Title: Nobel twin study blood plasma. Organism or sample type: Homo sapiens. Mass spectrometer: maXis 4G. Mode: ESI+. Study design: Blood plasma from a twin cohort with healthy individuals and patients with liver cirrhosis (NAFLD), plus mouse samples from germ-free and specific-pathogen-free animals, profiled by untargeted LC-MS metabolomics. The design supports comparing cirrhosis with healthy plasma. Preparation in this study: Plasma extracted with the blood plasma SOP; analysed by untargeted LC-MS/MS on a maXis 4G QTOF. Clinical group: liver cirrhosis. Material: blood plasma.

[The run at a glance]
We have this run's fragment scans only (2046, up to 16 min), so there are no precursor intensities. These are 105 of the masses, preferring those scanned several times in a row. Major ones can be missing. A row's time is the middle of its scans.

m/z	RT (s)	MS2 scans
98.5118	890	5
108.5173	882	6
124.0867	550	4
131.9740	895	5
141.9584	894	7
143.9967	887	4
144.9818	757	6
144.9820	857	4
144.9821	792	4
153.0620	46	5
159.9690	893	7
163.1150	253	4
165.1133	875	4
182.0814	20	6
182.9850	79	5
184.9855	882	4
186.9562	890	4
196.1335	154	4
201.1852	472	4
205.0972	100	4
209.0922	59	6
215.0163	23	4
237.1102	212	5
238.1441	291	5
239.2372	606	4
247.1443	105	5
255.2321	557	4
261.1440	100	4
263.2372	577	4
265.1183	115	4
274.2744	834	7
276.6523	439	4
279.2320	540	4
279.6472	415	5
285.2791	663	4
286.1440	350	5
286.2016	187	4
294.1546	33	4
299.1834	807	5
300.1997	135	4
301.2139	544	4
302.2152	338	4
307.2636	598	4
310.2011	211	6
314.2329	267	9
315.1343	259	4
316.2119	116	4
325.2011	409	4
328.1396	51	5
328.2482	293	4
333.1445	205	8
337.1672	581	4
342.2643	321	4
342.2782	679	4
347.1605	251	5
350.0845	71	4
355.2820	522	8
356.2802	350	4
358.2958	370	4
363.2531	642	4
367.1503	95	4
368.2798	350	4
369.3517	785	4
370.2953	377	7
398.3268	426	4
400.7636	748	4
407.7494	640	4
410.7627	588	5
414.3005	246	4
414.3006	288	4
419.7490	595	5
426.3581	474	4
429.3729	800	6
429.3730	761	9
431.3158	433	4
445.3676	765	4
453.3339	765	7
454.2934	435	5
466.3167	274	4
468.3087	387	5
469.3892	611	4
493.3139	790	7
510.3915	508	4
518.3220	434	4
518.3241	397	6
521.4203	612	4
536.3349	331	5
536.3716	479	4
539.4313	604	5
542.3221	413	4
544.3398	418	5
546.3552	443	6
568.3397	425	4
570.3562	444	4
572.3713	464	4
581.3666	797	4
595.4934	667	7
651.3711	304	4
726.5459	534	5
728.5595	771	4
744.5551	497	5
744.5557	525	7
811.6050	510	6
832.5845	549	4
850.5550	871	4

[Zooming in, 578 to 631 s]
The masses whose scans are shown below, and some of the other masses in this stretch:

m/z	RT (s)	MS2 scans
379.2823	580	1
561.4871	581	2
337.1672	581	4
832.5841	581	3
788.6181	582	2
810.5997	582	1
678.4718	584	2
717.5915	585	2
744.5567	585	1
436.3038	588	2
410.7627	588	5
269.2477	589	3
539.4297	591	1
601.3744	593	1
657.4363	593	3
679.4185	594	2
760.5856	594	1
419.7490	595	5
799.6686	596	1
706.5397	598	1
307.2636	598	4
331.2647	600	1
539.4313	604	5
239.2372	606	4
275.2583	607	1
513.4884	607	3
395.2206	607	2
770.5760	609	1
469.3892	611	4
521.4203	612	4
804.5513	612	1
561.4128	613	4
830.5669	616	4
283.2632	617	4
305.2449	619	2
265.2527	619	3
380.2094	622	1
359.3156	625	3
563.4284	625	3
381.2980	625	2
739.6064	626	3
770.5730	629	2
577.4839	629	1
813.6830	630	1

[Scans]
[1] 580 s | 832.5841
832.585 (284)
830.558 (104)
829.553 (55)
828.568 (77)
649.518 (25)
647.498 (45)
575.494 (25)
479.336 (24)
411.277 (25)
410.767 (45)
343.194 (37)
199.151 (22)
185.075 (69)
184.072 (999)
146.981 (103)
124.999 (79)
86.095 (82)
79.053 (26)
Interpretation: Ion C48H83NO8P+, likely [M+H]+ of C48H82NO8P; structure open. Estimated probability 0.91. Class: Glycerophospholipids. This scan alone may not settle the call.
Annotated peaks: m/z 832.585 precursor; m/z 647.498 C36H72O7P+ loss of C12H11NO; m/z 184.072 C5H15NO4P+; m/z 86.095 C5H12N+

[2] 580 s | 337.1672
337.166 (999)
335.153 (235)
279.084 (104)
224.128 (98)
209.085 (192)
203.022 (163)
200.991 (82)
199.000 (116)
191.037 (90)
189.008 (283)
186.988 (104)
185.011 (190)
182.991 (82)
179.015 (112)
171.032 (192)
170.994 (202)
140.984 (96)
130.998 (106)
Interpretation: Likely nickel adduct ion: NiC18H31O2+. This scan alone may not settle the call. Estimated probability 0.93.

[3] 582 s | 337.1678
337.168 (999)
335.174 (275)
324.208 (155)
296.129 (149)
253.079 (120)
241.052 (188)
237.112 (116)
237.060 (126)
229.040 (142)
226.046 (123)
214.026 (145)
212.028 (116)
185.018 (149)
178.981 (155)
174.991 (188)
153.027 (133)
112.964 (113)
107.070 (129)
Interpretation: Likely nickel adduct ion: NiC18H31O2+. This scan alone may not settle the call. Estimated probability 0.88.

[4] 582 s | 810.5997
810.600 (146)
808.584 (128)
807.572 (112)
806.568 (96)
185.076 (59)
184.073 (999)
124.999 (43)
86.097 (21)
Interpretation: PC 38:4, C46H84NO8P, [M+H]+; phosphatidylcholine by its class-specific fragments.
Annotated peaks: m/z 810.600 precursor; m/z 184.073 C5H15NO4P+; m/z 124.999 C2H6O4P+

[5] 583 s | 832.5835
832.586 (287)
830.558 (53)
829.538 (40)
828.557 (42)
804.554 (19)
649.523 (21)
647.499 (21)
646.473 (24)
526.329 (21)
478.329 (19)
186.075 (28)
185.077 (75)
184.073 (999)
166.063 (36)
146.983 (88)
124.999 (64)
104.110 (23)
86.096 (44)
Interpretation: Appears at about the same time as scan 4, and the two masses fit one molecule, C46H84NO8P, as [M+H]+ there and [M+Na]+ here. The ion is then C46H84NNaO8P+.
Annotated peaks: m/z 832.586 precursor; m/z 146.983 C4H4O4P+; m/z 86.096 C5H12N+

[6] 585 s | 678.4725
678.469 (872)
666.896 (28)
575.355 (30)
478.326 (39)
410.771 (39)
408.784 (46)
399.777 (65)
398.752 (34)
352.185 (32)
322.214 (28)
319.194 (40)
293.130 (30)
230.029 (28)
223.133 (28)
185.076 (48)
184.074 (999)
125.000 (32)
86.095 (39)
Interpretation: Ion C35H69NO9P+, likely [M+H]+ of C35H68NO9P; structure open. Estimated probability 0.74. Class: Glycerophospholipids. This scan alone may not settle the call.
Annotated peaks: m/z 678.469 precursor; m/z 184.074 C5H15NO4P+

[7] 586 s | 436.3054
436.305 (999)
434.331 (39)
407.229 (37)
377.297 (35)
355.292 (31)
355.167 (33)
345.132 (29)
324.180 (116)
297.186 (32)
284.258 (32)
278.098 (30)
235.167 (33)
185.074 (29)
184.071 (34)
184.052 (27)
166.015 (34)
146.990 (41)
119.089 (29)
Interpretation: Tentative composition C25H42NO5+.

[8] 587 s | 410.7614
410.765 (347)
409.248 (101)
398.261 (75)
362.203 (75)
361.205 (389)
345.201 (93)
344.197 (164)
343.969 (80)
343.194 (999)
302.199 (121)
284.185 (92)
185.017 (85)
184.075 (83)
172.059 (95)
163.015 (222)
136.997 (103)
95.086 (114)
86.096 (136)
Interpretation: Small ions: 95.086 C7H11+, 86.096 C5H12N+.

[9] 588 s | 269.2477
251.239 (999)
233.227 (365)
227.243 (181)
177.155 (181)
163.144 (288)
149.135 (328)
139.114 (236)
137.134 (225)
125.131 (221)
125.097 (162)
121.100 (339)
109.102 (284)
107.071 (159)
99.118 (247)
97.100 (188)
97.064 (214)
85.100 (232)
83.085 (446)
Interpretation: Tentative composition C17H33O2+.

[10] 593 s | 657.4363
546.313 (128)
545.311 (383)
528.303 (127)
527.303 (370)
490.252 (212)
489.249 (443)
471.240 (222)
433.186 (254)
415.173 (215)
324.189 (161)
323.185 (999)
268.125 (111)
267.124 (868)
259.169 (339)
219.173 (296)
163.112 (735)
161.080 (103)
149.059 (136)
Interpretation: Tentatively CC(C)(C)c1cc(CCC(=O)OCC(CO)(CO)COC(=O)CCc2cc(C(C)(C)C)c(O)c(C(C)(C)C)c2)cc(C(C)(C)C)c1O (C39H60O8, [M+H]+). Estimated probability 0.59. Class: Benzene and substituted derivatives.
Annotated peaks: m/z 545.311 C31H45O8+ loss of C8H16; m/z 489.249 C27H37O8+ loss of C12H24; m/z 433.186 C23H29O8+; m/z 323.185 C18H27O5+; m/z 259.169 C17H23O2+; m/z 219.173 C15H23O+; m/z 163.112 C11H15O+; m/z 161.080 C7H13O4+; m/z 149.059 C9H9O2+
Ranked candidates for C39H60O8 [M+H]+: CC(C)(C)c1cc(CCC(=O)OCC(CO)(CO)COC(=O)CCc2cc(C(C)(C)C)c(O)c(C(C)(C)C)c2)cc(C(C)(C)C)c1O, p=59%; CC(C)(C)c1cc(CCC(=O)OCC(C)(COC(=O)CCc2cc(C(C)(C)C)c(O)c(C(C)(C)C)c2)C(O)O)cc(C(C)(C)C)c1O, p=4%; other, p=37%

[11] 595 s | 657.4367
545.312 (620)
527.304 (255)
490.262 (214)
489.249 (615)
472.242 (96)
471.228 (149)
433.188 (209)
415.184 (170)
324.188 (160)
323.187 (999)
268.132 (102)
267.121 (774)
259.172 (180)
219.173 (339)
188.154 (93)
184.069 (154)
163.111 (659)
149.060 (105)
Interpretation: Composition C39H61O8+; not identified further. This scan alone may not settle the call.

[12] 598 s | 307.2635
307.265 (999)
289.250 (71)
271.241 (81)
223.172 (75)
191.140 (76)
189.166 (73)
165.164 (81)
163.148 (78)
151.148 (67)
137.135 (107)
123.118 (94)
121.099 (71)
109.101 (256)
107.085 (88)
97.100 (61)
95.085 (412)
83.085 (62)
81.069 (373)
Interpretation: Losses from the precursor: 2 H2O to 271.241. Formula candidates: C20H35O2+, score 0.94. Top candidate: [M+H]+ of C20H34O2. If C20H35O2+: fragments: 271.241 C20H31+, 165.164 C12H21+, 163.148 C12H19+, 151.148 C11H19+, 109.101 C8H13+, 107.085 C8H11+, 97.100 C7H13+, 95.085 C7H11+, 83.085 C6H11+, 81.069 C6H9+.

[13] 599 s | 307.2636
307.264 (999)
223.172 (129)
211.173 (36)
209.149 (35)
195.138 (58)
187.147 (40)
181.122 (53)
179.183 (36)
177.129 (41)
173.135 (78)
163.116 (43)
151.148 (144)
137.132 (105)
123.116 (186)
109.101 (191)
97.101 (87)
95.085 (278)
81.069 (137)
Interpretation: Ion C20H35O2+, likely [M+H]+ of C20H34O2; structure open. Estimated probability 0.78.
Annotated peaks: m/z 307.264 precursor; m/z 195.138 C12H19O2+ loss of C8H16; m/z 181.122 C11H17O2+ loss of C9H18; m/z 151.148 C11H19+ loss of C9H16O2; m/z 137.132 C10H17+ loss of C10H18O2; m/z 123.116 C9H15+ loss of C11H20O2; m/z 109.101 C8H13+ loss of C12H22O2; m/z 97.101 C7H13+; m/z 95.085 C7H11+; m/z 81.069 C6H9+

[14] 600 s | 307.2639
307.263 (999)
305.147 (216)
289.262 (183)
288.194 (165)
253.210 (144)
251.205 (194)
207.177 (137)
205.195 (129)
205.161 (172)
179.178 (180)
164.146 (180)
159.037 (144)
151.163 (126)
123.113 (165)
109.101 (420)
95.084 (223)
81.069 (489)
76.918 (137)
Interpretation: Tentative composition C20H35O2+. Some main peaks are unassigned, so the spectrum may be mixed.

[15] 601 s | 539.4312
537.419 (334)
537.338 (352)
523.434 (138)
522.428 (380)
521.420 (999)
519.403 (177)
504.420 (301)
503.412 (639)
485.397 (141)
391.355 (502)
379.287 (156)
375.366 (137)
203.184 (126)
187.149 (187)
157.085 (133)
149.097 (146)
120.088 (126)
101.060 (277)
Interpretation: Tentative composition C32H59O6+.

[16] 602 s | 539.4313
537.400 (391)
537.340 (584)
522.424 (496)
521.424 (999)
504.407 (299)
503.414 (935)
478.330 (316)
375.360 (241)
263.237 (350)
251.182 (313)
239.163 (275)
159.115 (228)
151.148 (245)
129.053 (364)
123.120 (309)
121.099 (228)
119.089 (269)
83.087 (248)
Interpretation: Tentative composition C32H59O6+. This scan alone may not settle the call. Some main peaks are unassigned, so the spectrum may be mixed.

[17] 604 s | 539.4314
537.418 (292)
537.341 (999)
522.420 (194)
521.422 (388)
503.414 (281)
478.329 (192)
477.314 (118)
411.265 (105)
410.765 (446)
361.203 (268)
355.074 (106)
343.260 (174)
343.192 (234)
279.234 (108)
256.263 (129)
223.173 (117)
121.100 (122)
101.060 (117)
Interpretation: Tentative composition C32H59O6+. This scan alone may not settle the call. Some main peaks are unassigned, so the spectrum may be mixed.

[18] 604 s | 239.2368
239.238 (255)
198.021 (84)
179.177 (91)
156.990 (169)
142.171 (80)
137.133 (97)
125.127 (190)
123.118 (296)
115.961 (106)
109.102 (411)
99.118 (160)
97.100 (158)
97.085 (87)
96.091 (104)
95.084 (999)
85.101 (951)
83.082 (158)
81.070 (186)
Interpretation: Ion C16H31O+, likely [M+H-H2O]+ of C16H32O2; structure open. Estimated probability 0.85. Class: Fatty Acyls. This scan alone may not settle the call.
Annotated peaks: m/z 239.238 precursor; m/z 109.102 C8H13+ loss of C8H18O; m/z 95.084 C7H11+ loss of C9H20O; m/z 85.101 C6H13+ loss of C10H18O; m/z 81.070 C6H9+ loss of C10H22O
Ranked candidates for C16H32O2 [M+H-H2O]+: Palmitic acid, CCCCCCCCCCCCCCCC(=O)O, p=42%; 2,3-dimethyltetradecanoic acid, CCCCCCCCCCCC(C)C(C)C(=O)O, p=3%; other, p=55%

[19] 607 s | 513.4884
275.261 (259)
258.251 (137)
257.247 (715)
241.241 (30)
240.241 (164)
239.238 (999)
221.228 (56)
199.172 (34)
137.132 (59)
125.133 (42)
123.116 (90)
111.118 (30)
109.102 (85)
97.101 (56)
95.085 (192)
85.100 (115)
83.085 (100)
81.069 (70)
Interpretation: Appears at about the same time as scan 18, and together they fit one molecule, C16H32O2, as [M+H-H2O]+ there and [2M+H]+ here. That would make the ion C32H65O4+.

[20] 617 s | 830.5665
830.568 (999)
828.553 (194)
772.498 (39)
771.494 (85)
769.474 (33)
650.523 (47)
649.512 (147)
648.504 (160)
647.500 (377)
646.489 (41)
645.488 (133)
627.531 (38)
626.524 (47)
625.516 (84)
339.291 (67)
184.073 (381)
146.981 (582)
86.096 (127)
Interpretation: Lipid PC 38:5 (C46H82NO8P, [M+Na]+); chains and positions are not fixed. Estimated probability 0.93.
Annotated peaks: m/z 830.568 precursor; m/z 771.494 C43H73NaO8P+ loss of C3H9N; m/z 650.523 C37H74NNaO4P+ loss of C9H8O4; m/z 645.488 C43H65O4+; m/z 339.291 C24H37N+•; m/z 146.981 C2H5NaO4P+; m/z 86.096 C5H12N+

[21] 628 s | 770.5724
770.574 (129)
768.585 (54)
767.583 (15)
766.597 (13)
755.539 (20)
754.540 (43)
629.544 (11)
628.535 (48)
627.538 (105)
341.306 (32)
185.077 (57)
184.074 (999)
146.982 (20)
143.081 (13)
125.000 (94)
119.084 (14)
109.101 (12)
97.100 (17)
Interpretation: Composition C43H81NO8P+; not identified further. Estimated probability 1.00. Class: Glycerophospholipids.
Annotated peaks: m/z 770.574 precursor; m/z 754.540 C42H77NO8P+ loss of CH4; m/z 184.074 C5H15NO4P+; m/z 125.000 C2H6O4P+

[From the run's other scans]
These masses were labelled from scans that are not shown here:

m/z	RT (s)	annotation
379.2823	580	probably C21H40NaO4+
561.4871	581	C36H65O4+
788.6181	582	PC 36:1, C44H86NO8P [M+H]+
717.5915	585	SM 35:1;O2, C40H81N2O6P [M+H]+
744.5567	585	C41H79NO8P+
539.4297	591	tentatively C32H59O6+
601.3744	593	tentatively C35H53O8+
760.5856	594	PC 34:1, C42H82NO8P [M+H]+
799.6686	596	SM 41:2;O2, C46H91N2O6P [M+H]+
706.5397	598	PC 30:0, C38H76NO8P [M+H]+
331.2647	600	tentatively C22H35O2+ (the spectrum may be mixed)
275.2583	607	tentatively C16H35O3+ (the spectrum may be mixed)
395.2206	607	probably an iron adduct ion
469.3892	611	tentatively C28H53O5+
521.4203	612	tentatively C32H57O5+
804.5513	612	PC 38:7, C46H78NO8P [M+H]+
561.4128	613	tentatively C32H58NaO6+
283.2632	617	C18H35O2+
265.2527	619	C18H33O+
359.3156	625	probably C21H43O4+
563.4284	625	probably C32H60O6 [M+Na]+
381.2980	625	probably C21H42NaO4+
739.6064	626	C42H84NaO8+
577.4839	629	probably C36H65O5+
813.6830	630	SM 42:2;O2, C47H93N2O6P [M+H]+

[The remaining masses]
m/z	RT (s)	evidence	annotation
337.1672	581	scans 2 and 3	probably a nickel adduct ion
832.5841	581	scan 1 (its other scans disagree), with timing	probably C48H82NO8P [M+H]+, though it may just be [M+Na]+ of the molecule that gives 810.5997 (PC 38:4)
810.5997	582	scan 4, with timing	PC 38:4, C46H84NO8P [M+H]+, though it may just be [M+Na]+ of the molecule that gives 788.6181 (PC 36:1)
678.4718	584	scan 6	probably C35H68NO9P [M+H]+
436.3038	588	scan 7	tentatively C25H42NO5+
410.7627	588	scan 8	no label
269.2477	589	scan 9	tentatively C17H33O2+
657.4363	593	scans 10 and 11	tentatively CC(C)(C)c1cc(CCC(=O)OCC(CO)(CO)COC(=O)CCc2cc(C(C)(C)C)c(O)c(C(C)(C)C)c2)cc(C(C)(C)C)c1O, C39H60O8 [M+H]+, usually a lab contaminant
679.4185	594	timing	probably [M+Na]+ of the molecule that gives 657.4363 (C39H60O8), usually a lab contaminant
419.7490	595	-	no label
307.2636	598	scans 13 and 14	probably C20H34O2 [M+H]+
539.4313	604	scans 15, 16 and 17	tentatively C32H59O6+
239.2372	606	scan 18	probably C16H32O2 [M+H-H2O]+
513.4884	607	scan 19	probably C32H65O4+
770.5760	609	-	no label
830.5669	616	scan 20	PC 38:5, C46H82NO8P [M+Na]+
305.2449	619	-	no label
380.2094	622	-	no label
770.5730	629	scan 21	C43H81NO8P+

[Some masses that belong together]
- At 593 s, 2 masses probably come from one molecule, tentatively CC(C)(C)c1cc(CCC(=O)OCC(CO)(CO)COC(=O)CCc2cc(C(C)(C)C)c(O)c(C(C)(C)C)c2)cc(C(C)(C)C)c1O (C39H60O8), usually a lab contaminant: 657.4363 [M+H]+ and 679.4185 [M+Na]+.